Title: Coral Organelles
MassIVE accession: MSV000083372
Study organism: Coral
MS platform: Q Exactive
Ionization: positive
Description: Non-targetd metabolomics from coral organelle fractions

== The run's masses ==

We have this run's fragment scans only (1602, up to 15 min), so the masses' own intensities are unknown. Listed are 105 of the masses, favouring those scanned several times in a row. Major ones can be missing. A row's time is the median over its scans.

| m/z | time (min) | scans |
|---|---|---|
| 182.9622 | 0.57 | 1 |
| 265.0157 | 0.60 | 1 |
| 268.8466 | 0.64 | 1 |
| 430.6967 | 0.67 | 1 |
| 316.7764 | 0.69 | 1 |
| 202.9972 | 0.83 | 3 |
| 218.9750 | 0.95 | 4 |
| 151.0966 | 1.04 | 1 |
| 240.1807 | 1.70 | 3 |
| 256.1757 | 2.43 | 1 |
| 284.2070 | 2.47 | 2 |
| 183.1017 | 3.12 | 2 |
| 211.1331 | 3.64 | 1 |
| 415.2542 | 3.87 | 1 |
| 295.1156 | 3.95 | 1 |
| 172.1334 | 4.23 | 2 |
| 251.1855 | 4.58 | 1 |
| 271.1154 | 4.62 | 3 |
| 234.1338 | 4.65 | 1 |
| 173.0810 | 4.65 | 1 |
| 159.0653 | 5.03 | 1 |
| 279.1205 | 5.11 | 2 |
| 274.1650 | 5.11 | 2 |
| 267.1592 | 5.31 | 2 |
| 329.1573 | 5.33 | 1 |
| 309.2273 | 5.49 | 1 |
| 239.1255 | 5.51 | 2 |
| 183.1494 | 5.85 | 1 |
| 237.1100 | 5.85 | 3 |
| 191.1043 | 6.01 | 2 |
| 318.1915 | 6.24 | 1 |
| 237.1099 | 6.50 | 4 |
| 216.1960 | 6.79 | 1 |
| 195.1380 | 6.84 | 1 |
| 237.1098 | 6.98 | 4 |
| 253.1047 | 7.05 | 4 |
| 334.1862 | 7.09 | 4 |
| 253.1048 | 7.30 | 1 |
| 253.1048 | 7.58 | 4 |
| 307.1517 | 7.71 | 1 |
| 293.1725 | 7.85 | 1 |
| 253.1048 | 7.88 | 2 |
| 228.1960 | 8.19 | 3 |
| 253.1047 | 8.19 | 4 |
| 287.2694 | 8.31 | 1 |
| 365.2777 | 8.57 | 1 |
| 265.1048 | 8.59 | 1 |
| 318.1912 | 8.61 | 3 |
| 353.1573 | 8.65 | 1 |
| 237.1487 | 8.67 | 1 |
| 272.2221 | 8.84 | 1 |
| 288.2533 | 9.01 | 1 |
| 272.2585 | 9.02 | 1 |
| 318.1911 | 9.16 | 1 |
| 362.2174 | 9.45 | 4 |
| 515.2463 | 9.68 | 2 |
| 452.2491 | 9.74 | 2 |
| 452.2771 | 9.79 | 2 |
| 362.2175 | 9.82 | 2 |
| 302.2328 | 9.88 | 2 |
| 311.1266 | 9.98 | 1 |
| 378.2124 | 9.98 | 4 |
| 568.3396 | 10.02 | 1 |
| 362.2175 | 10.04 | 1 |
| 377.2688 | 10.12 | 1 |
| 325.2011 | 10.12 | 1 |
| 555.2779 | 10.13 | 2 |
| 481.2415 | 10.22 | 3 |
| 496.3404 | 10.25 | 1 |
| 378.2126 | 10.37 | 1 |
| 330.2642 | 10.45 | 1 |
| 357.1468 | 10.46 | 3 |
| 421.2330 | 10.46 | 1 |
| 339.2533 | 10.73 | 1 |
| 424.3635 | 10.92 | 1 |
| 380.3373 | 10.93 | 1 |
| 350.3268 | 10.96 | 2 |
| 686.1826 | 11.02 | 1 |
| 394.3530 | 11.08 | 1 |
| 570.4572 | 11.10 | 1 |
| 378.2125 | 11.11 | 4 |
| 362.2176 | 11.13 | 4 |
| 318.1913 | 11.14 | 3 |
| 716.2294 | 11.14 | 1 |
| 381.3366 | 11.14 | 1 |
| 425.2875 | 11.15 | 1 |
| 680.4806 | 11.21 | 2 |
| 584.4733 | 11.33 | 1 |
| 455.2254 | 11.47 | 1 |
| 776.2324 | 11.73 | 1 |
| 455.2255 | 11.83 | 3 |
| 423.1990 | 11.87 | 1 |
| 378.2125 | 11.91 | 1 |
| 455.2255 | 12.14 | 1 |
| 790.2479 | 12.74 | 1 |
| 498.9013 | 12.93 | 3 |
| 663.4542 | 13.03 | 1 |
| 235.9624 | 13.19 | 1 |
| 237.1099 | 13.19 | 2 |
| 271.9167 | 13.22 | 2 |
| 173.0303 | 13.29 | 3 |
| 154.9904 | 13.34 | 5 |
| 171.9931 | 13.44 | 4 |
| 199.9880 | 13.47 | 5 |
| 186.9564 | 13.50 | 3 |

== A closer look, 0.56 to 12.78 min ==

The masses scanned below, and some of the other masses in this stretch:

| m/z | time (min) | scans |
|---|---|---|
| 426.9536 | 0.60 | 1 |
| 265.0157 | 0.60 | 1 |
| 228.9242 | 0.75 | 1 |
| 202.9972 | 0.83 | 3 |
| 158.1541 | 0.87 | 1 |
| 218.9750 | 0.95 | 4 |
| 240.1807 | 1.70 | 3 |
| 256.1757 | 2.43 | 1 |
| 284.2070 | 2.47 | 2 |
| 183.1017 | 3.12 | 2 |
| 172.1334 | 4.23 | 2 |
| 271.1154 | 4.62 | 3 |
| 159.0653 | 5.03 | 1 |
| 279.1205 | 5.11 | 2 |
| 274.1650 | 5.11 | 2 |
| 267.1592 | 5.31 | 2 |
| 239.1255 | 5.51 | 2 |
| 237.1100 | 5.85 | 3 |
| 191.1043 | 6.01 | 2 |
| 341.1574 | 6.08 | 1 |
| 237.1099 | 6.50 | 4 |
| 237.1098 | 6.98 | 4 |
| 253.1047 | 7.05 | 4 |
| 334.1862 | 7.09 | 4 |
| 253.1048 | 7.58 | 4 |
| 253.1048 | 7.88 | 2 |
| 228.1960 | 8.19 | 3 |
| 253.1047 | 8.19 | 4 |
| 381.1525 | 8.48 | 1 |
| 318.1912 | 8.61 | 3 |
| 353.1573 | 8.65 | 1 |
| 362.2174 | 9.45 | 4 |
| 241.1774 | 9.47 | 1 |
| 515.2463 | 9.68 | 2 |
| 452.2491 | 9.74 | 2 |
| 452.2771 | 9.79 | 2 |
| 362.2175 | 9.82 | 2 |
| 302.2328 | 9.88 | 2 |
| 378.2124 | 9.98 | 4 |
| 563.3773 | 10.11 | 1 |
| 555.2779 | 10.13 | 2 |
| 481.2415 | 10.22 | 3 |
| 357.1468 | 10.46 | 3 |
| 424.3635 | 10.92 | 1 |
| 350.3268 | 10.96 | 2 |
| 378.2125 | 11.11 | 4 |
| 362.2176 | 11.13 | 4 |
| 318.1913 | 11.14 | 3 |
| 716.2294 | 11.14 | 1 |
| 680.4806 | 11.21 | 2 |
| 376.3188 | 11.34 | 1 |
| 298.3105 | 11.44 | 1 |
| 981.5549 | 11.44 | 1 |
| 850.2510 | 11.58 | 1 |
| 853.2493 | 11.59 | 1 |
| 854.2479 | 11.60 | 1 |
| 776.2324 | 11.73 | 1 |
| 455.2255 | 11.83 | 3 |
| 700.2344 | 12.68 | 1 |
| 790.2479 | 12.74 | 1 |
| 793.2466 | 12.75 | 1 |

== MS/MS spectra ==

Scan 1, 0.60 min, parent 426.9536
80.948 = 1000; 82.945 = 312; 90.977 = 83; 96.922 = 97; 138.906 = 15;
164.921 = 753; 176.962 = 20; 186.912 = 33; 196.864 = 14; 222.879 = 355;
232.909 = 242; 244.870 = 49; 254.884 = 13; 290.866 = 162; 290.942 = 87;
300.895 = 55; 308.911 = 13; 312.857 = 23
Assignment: Reads as inorganic or metal-containing ion.

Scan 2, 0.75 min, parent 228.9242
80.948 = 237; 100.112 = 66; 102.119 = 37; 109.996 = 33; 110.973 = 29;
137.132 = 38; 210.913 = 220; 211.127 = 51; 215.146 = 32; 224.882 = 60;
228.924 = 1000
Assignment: Reads as inorganic or metal-containing ion.

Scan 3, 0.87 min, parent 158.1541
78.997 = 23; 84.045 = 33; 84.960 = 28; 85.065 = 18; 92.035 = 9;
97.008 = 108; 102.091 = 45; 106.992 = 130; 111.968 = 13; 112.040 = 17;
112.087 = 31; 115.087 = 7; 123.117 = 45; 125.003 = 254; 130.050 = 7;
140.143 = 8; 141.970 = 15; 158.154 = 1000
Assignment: Tentative composition C9H20NO+. This spectrum alone may not be enough to confirm it.

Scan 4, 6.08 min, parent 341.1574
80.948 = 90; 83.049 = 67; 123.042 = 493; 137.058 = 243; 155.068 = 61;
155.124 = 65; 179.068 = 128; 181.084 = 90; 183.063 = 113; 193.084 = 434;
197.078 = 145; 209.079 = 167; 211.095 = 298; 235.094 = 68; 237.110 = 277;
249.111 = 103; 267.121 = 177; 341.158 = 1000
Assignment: Ion C15H26NaO7+, likely [M+Na]+ of C15H26O7; structure open.
Peak assignments:
  83.049 = C5H7O+
  137.058 = C6H10NaO2+
  155.068 = C6H12NaO3+
  179.068 = C8H12NaO3+
  181.084 = C8H14NaO3+
  183.063 = C7H12NaO4+
  193.084 = C9H14NaO3+
  197.078 = C8H14NaO4+
  209.079 = C9H14NaO4+
  211.095 = C9H16NaO4+
  235.094 = C11H16NaO4+
  237.110 = C11H18NaO4+
  249.111 = C12H18NaO4+
  267.121 = C12H20NaO5+
  341.158 = C15H26NaO7+ (precursor)

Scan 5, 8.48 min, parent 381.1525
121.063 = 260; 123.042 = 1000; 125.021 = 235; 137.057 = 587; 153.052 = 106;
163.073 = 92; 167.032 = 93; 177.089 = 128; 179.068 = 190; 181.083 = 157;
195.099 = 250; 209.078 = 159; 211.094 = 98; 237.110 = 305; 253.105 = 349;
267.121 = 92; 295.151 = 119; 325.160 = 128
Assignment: Tentative formulas, best first: C17H26NaO8+ 0.34.

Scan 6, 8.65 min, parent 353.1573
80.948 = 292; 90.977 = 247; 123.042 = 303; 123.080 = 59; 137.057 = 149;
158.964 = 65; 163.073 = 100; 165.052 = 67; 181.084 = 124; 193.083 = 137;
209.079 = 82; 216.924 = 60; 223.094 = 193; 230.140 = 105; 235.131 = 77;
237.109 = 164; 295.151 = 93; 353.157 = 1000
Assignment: Tentative composition C16H26NaO7+.
Peak assignments:
  137.057 = C6H10NaO2+
  163.073 = C8H12NaO2+
  165.052 = C7H10NaO3+
  181.084 = C8H14NaO3+
  193.083 = C9H14NaO3+
  209.079 = C9H14NaO4+
  223.094 = C10H16NaO4+
  235.131 = C12H20NaO3+
  237.109 = C11H18NaO4+
  353.157 = C16H26NaO7+ (precursor)

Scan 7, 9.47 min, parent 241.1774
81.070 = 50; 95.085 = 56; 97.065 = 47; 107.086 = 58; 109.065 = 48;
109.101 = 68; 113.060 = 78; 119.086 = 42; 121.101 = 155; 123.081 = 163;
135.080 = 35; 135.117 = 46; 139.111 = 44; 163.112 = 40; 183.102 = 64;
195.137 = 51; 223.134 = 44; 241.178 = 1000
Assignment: Tentative formulas, best first: C12H26NaO3+ 0.12.

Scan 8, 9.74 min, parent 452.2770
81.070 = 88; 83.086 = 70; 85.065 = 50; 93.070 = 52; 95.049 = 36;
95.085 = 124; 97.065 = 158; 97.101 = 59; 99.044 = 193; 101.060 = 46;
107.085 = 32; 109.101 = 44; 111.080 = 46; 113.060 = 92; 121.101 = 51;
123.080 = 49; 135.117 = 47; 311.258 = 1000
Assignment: Lipid: LPE 16:1 (C21H42NO7P, [M+H]+).
Peak assignments:
  81.070 = C6H9+
  83.086 = C6H11+
  85.065 = C5H9O+
  93.070 = C7H9+
  95.085 = C7H11+
  97.065 = C6H9O+
  97.101 = C7H13+
  99.044 = C5H7O2+
  101.060 = C5H9O2+
  109.101 = C8H13+
  111.080 = C7H11O+
  113.060 = C6H9O2+
  121.101 = C9H13+
  135.117 = C10H15+
  311.258 = C19H35O3+

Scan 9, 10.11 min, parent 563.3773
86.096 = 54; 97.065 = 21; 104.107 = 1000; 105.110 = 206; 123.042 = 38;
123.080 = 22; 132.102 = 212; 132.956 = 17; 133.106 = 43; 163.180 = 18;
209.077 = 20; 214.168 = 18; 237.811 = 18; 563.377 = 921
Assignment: [M+H]+ of C32H51NO7; a weak lead is LDGCC 22:6, CCC=CCC=CCC=CCC=CCC=CCC=CCCC(=O)OCC(O)COC(OCC[N+](C)(C)C)C(=O)[O-] or something close to it. The selected precursor is its M+1 isotope peak.

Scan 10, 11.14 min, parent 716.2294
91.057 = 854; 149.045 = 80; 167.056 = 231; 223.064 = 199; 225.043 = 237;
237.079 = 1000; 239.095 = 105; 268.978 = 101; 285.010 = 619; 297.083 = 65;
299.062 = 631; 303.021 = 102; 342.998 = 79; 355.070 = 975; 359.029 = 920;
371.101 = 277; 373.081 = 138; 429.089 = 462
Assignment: Reads as siloxane background ion.

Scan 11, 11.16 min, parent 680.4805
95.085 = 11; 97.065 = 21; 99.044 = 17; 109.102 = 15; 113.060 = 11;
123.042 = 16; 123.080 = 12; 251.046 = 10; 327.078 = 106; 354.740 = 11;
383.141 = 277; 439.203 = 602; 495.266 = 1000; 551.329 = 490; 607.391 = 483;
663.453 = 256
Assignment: Likely Tris(2,4-di-tert-butylphenyl)phosphate, CC(C)(C)c1ccc(OP(=O)(Oc2ccc(C(C)(C)C)cc2C(C)(C)C)Oc2ccc(C(C)(C)C)cc2C(C)(C)C)c(C(C)(C)C)c1 (C42H63O4P, [M+NH4]+).
Possible structures for C42H63O4P [M+NH4]+ (probability):
  Tris(2,4-di-tert-butylphenyl)phosphate, CC(C)(C)c1ccc(OP(=O)(Oc2ccc(C(C)(C)C)cc2C(C)(C)C)Oc2ccc(C(C)(C)C)cc2C(C)(C)C)c(C(C)(C)C)c1 (84%)
  none of these (16%)
Peak assignments:
  327.078 = C18H16O4P+
  383.141 = C22H24O4P+
  439.203 = C26H32O4P+
  495.266 = C30H40O4P+
  551.329 = C34H48O4P+
  607.391 = C38H56O4P+
  663.453 = C42H64O4P+

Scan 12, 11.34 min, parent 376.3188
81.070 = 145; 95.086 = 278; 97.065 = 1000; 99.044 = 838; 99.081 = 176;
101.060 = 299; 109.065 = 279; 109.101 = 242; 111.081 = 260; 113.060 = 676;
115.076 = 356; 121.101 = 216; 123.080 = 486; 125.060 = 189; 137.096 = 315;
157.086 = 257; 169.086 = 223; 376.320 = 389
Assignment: Tentative composition C22H43NNaO2+. This ion alone may not settle the call.
Peak assignments:
  81.070 = C6H9+
  95.086 = C7H11+
  97.065 = C6H9O+
  99.044 = C5H7O2+
  99.081 = C6H11O+
  101.060 = C5H9O2+
  109.065 = C7H9O+
  109.101 = C8H13+
  111.081 = C7H11O+
  113.060 = C6H9O2+
  115.076 = C6H11O2+
  121.101 = C9H13+
  125.060 = C7H9O2+
  137.096 = C9H13O+
  376.320 = C22H43NNaO2+ (precursor)

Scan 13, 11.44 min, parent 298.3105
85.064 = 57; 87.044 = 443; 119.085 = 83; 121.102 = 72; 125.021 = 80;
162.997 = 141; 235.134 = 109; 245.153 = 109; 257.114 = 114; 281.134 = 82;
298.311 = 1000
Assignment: Tentative composition C19H40NO+. A better scan would help confirm this.

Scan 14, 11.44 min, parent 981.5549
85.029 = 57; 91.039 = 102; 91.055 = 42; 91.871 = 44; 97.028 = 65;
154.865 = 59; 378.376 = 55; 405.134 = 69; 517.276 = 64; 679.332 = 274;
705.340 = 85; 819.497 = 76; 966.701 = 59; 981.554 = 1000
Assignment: Fragments with one fitting formula: 97.028 C5H5O2+, 91.055 C7H7+, 91.039 C3H7O3+, 85.029 C4H5O2+.

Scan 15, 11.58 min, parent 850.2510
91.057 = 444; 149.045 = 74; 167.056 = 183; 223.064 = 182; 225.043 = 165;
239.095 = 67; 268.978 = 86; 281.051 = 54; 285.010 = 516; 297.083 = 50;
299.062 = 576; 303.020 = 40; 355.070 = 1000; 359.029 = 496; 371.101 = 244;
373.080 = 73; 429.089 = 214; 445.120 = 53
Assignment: Reads as siloxane background ion.

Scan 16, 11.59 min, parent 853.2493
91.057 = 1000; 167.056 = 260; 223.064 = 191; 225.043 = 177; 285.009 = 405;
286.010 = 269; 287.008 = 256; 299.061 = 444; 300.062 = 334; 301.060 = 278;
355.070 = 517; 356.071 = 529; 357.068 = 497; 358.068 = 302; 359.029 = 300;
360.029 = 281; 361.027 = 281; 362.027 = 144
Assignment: No confident match or formula.

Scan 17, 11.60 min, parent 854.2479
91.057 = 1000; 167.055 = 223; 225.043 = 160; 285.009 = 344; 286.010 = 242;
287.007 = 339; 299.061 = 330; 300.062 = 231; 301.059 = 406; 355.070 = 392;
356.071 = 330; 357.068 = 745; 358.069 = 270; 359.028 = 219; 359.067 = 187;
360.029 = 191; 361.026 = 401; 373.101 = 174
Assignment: No annotation.

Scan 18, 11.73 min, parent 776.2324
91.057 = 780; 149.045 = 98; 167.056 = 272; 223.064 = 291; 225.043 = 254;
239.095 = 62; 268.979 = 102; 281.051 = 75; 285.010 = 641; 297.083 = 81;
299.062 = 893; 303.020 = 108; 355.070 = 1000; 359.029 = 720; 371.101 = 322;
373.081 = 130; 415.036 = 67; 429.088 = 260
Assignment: Reads as siloxane background ion.

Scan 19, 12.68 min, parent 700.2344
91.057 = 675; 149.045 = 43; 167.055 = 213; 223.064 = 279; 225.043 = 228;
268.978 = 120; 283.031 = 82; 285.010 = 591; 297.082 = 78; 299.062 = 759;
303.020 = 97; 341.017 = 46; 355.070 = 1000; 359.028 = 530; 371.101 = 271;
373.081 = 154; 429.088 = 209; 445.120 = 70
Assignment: Reads as siloxane background ion.

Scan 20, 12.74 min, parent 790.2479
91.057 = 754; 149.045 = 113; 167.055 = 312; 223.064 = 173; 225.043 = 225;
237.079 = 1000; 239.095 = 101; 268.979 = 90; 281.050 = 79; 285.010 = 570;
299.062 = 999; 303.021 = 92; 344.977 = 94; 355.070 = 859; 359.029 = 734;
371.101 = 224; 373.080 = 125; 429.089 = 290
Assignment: Reads as siloxane background ion.

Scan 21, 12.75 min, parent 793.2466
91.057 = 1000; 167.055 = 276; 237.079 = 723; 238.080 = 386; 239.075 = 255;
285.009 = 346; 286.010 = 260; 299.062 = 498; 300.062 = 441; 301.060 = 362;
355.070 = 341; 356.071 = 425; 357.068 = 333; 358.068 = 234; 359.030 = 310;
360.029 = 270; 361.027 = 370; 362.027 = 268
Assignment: No annotation.

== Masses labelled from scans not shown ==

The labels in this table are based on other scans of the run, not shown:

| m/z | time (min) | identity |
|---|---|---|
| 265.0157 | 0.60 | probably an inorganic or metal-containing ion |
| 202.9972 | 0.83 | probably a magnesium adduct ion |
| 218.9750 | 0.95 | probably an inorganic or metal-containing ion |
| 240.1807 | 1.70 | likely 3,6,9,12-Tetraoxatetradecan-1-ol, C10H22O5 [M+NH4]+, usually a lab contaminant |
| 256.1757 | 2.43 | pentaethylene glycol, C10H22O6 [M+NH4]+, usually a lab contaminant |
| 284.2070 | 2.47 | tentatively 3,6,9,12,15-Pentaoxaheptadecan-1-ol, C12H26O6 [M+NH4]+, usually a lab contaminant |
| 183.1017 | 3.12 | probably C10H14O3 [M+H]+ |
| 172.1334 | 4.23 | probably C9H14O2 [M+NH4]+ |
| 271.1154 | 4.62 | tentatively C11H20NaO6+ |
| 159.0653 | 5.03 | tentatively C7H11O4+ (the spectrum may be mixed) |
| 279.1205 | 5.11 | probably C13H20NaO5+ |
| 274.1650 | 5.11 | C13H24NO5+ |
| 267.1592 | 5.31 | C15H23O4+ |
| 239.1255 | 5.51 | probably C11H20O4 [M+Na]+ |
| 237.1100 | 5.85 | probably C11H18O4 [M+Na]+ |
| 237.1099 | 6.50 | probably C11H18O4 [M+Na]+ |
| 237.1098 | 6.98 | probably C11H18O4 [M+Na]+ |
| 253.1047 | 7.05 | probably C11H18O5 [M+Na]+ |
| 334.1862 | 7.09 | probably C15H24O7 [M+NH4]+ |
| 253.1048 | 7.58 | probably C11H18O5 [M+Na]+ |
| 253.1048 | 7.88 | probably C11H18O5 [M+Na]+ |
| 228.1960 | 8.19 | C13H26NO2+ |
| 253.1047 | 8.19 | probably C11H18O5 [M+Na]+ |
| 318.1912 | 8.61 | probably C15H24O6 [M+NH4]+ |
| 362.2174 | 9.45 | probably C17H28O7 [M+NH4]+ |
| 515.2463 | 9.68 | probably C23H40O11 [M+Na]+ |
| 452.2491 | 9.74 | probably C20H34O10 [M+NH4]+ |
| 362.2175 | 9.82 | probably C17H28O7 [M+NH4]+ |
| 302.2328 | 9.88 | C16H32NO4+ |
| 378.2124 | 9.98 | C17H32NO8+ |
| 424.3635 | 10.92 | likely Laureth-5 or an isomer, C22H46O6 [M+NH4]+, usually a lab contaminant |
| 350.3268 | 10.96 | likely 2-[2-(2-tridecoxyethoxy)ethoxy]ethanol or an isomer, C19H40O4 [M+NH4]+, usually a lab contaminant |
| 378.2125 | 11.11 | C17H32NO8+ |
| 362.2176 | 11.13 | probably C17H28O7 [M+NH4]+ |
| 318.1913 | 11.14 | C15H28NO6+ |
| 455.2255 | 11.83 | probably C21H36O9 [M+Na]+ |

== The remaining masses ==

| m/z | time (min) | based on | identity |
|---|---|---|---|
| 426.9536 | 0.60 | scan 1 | probably an inorganic or metal-containing ion |
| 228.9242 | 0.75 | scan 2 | probably an inorganic or metal-containing ion |
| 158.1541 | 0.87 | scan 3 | tentatively C9H20NO+ |
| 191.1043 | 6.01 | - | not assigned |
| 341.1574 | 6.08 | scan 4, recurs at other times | probably C15H26O7 [M+Na]+ (perhaps background, or a peak's tail) |
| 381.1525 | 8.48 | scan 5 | not assigned |
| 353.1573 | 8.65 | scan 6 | tentatively C16H26NaO7+ |
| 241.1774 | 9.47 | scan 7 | not assigned |
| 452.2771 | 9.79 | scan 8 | LPE 16:1, C21H42NO7P [M+H]+ |
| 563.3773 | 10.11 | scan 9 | perhaps an isotope peak of C32H52NO7+ |
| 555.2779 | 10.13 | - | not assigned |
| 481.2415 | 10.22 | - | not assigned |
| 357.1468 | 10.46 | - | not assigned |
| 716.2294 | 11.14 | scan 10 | probably a siloxane background ion |
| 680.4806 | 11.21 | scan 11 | likely Tris(2,4-di-tert-butylphenyl)phosphate, C42H63O4P [M+NH4]+, usually a lab contaminant |
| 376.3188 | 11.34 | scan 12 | tentatively C22H43NNaO2+ |
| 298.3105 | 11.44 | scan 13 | tentatively C19H40NO+ |
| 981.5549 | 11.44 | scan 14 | not assigned |
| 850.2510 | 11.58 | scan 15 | probably a siloxane background ion |
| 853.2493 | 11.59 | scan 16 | not assigned |
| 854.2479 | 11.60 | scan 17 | not assigned |
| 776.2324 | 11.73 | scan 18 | probably a siloxane background ion |
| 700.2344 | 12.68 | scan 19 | probably a siloxane background ion |
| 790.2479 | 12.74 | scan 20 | probably a siloxane background ion |
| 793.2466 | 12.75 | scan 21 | not assigned |